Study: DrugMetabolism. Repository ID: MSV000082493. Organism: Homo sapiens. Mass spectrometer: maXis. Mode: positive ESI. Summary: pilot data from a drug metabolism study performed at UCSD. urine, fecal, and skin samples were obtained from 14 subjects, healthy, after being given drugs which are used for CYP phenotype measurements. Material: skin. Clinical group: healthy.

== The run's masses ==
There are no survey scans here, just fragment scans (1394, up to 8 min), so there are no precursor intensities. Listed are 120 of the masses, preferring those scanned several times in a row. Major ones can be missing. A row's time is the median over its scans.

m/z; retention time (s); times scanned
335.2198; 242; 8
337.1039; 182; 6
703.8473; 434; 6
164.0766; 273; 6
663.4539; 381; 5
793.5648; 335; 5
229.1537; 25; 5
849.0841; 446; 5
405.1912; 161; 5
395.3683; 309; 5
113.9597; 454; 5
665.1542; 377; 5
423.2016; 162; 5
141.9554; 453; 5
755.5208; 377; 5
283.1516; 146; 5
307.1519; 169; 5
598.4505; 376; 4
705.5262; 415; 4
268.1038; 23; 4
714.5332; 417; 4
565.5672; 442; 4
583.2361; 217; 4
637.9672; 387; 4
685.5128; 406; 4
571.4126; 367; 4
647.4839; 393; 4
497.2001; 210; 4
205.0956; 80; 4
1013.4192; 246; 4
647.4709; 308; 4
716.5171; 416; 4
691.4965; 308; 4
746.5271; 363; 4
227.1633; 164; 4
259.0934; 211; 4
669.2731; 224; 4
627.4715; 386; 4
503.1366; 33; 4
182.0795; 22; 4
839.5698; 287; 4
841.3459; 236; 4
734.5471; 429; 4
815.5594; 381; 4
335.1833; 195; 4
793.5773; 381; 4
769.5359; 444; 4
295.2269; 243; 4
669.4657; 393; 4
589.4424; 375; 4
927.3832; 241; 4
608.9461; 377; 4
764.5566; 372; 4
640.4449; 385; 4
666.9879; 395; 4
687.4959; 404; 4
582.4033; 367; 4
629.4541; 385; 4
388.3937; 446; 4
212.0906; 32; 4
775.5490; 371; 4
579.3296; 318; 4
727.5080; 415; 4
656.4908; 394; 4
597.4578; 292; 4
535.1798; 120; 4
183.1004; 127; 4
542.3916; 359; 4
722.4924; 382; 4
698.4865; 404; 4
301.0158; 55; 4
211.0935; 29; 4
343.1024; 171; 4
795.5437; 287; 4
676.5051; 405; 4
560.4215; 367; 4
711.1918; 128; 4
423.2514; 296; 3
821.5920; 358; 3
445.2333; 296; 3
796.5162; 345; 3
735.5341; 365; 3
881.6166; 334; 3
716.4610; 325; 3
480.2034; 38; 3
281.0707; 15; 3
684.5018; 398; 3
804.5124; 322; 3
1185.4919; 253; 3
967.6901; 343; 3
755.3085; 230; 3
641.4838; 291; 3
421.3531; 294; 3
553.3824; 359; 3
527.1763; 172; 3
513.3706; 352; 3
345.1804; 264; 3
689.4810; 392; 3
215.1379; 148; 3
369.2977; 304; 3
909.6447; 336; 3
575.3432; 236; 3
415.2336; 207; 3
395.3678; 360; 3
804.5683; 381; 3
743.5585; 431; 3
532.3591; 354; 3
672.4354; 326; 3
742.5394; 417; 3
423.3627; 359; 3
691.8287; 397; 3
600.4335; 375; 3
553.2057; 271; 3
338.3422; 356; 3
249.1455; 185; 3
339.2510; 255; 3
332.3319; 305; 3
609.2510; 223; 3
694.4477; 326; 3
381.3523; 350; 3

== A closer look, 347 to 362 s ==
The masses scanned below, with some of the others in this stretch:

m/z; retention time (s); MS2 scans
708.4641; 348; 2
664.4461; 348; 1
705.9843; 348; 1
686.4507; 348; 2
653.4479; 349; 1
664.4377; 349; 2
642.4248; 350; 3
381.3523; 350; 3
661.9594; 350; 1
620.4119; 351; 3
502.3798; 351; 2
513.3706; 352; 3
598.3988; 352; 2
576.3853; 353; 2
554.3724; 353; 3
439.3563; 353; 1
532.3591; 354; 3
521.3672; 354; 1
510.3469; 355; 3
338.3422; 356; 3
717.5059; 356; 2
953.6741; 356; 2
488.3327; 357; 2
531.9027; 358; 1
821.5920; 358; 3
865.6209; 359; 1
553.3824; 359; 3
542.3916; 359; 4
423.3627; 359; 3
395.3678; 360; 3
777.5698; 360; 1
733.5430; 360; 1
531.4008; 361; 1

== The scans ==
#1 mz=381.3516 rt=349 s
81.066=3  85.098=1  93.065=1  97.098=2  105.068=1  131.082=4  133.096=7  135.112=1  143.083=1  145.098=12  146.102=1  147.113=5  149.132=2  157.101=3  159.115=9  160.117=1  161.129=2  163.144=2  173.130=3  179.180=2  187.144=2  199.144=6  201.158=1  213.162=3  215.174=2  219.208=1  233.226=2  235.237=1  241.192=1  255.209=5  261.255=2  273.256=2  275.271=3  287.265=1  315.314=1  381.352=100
Composition C28H45+; not identified further.

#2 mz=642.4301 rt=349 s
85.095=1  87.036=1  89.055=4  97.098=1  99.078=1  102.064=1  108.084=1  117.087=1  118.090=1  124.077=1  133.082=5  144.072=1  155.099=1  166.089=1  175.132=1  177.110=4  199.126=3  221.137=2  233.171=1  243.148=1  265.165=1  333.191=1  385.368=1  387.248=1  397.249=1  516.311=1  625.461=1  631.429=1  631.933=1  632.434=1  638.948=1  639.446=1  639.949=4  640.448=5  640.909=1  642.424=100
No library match. No confident formula. Low-mass fragments fit 124.077 C7H10NO+, 102.064 C3H8N3O+.

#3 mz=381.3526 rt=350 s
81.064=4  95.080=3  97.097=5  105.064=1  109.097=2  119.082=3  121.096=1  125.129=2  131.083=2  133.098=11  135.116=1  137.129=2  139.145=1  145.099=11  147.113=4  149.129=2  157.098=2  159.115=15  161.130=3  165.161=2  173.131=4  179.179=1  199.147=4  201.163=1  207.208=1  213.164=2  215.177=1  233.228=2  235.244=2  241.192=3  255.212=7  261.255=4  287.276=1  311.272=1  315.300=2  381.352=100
Tentative composition C28H45+. This scan alone may not settle the call. Confidence 0.76.
Peak assignments:
  135.116 = C10H15+
  145.099 = C11H13+
  159.115 = C12H15+
  161.130 = C12H17+
  173.131 = C13H17+
  179.179 = C13H23+
  199.147 = C15H19+
  201.163 = C15H21+
  207.208 = C15H27+
  213.164 = C16H21+
  215.177 = C16H23+
  233.228 = C17H29+
  241.192 = C18H25+
  255.212 = C19H27+
  261.255 = C19H33+
  311.272 = C23H35+
  315.300 = C23H39+
  381.352 = C28H45+ precursor

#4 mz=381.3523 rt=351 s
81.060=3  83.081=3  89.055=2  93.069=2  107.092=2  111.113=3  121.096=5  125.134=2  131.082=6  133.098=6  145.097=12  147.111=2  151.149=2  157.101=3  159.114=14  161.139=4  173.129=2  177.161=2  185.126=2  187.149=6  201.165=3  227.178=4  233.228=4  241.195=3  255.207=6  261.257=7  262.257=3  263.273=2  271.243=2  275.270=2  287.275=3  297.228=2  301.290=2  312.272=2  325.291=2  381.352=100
Tentative composition C28H45+. This scan alone may not settle the call.

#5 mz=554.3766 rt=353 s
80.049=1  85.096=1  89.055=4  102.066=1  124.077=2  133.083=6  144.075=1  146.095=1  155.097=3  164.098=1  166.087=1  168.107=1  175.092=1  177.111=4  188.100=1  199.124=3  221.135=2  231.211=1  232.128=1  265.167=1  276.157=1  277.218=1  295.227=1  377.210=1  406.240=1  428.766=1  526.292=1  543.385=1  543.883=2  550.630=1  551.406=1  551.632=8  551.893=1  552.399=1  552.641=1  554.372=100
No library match. No confident formula. Low-mass fragments fit 124.077 C7H10NO+, 80.049 C5H6N+.

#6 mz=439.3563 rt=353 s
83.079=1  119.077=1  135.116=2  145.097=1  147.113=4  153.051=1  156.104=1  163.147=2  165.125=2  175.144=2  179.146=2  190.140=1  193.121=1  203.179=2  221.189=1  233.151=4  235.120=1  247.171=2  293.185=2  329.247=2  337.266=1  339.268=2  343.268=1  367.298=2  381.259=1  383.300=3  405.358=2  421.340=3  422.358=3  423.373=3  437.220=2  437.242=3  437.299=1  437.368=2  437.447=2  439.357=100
Tentative composition C30H47O2+. This scan alone may not settle the call.

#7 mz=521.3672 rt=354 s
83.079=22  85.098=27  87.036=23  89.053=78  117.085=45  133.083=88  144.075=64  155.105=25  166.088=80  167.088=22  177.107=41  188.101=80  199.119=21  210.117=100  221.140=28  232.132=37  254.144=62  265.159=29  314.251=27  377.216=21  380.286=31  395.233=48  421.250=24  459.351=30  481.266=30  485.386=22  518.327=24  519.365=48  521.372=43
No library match. No confident formula. Neutral losses: HCl to 485.386. Low-mass fragments fit 144.075 C5H10N3O2+.

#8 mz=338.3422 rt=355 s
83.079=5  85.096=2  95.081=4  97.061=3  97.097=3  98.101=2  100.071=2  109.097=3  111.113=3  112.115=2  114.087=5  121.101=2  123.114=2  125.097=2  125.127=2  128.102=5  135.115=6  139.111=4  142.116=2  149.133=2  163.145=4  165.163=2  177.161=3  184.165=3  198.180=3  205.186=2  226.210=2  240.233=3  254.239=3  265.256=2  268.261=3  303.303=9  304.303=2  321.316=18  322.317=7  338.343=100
Probably FA 22:1 amide, C22H43NO, as [M+H]+.

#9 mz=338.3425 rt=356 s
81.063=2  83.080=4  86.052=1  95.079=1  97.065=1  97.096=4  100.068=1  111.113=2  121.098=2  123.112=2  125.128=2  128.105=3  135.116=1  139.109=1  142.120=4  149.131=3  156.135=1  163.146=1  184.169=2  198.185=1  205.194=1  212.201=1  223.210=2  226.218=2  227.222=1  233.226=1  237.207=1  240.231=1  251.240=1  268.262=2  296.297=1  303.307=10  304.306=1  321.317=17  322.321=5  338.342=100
Probably FA 22:1 amide, C22H43NO, as [M+H]+.

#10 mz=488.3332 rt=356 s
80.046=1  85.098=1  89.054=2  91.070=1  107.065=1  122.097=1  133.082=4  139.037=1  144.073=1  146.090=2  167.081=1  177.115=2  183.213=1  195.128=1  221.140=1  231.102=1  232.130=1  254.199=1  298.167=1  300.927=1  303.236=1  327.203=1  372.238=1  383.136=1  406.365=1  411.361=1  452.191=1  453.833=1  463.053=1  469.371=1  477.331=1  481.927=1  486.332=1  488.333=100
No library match. No confident formula. Low-mass fragments fit 146.090 C5H12N3O2+, 122.097 C8H12N+.

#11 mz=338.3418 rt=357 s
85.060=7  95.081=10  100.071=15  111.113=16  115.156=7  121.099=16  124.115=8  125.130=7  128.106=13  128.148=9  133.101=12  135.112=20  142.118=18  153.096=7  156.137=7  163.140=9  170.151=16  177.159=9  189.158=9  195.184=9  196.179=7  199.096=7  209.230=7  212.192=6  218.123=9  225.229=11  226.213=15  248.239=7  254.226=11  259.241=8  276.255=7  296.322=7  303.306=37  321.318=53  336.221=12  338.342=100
Tentative composition C22H44NO+.

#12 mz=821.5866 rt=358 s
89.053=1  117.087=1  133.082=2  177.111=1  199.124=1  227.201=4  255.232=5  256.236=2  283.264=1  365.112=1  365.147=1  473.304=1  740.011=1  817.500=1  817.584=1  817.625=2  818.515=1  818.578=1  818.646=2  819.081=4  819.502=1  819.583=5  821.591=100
Tentative composition C42H86NaO13+. Another ion of the same compound would help confirm this.

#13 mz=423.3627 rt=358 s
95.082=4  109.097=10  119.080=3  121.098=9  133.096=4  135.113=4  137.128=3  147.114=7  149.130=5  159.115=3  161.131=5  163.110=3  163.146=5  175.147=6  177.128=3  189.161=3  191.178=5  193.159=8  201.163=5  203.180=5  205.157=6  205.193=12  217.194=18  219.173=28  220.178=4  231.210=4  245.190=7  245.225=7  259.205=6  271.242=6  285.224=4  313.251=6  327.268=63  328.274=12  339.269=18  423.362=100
C30H47O+; most likely C30H46O as [M+H]+. No structure assigned. Confidence 0.85.
Peak assignments:
  159.115 = C12H15+
  161.131 = C12H17+
  163.110 = C11H15O+
  175.147 = C13H19+
  177.128 = C12H17O+
  189.161 = C14H21+
  191.178 = C14H23+
  193.159 = C13H21O+
  201.163 = C15H21+
  203.180 = C15H23+
  205.157 = C14H21O+
  205.193 = C15H25+
  217.194 = C16H25+
  219.173 = C15H23O+
  231.210 = C17H27+
  245.190 = C17H25O+
  245.225 = C18H29+
  259.205 = C18H27O+
  271.242 = C20H31+
  313.251 = C22H33O+
  327.268 = C23H35O+
  339.269 = C24H35O+
  423.362 = C30H47O+ precursor

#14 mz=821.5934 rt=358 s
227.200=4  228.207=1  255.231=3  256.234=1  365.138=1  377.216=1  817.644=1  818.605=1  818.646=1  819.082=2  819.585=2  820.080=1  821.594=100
Tentative composition C42H86NaO13+. Another ion of the same compound would help confirm this.

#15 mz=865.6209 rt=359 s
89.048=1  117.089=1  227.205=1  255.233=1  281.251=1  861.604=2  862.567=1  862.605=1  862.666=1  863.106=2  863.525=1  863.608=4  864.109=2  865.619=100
Tentative composition C44H90NaO14+. Another ion of the same compound would help confirm this.

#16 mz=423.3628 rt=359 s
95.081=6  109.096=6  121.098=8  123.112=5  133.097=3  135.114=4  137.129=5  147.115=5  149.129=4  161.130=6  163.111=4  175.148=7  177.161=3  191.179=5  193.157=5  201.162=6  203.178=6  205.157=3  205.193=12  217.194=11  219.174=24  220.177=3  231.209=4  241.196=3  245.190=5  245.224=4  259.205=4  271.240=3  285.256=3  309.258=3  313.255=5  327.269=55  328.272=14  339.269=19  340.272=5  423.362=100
Tentative composition C30H47O+. Confidence 0.88.
Peak assignments:
  147.115 = C11H15+
  163.111 = C11H15O+
  175.148 = C13H19+
  191.179 = C14H23+
  193.157 = C13H21O+
  201.162 = C15H21+
  203.178 = C15H23+
  205.157 = C14H21O+
  205.193 = C15H25+
  217.194 = C16H25+
  219.174 = C15H23O+
  231.209 = C17H27+
  241.196 = C18H25+
  245.190 = C17H25O+
  245.224 = C18H29+
  259.205 = C18H27O+
  271.240 = C20H31+
  285.256 = C21H33+
  309.258 = C23H33+
  327.269 = C23H35O+
  339.269 = C24H35O+
  423.362 = C30H47O+ precursor

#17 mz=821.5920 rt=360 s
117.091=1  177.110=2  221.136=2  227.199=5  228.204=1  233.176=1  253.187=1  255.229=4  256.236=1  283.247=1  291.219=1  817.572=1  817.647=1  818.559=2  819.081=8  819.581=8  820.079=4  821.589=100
Tentative composition C42H86NaO13+. Another ion of the same compound would help confirm this.

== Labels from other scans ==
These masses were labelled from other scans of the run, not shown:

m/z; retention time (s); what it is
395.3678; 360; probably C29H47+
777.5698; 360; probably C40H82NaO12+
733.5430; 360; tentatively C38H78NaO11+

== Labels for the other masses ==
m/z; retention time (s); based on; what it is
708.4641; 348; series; probably a PEG-type polymer or detergent, one of a series with steps of C2H4O
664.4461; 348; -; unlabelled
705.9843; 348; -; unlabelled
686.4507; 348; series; probably a PEG-type polymer or detergent, one of a series with steps of C2H4O
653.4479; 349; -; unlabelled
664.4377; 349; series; probably a PEG-type polymer or detergent, one of a series with steps of C2H4O
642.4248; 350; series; probably a PEG-type polymer or detergent, one of a series with steps of C2H4O
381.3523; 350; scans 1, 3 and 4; probably C28H45+
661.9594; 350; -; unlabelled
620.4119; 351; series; probably a PEG-type polymer or detergent, one of a series with steps of C2H4O
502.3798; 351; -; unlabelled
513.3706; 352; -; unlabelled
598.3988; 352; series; probably a PEG-type polymer or detergent, one of a series with steps of C2H4O
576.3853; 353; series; probably a PEG-type polymer or detergent, one of a series with steps of C2H4O
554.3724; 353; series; probably a PEG-type polymer or detergent, one of a series with steps of C2H4O
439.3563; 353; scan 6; tentatively C30H47O2+
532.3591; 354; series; probably a PEG-type polymer or detergent, one of a series with steps of C2H4O
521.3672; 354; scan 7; unlabelled
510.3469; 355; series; probably a PEG-type polymer or detergent, one of a series with steps of C2H4O
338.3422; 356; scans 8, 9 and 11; likely FA 22:1 amide, C22H43NO [M+H]+, usually a lab contaminant
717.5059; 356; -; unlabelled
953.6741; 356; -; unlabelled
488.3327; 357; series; probably a PEG-type polymer or detergent, one of a series with steps of C2H4O
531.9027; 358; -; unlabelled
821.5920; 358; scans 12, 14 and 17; tentatively C42H86NaO13+
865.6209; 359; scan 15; tentatively C44H90NaO14+
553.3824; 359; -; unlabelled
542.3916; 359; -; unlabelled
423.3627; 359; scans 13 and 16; probably C30H46O [M+H]+
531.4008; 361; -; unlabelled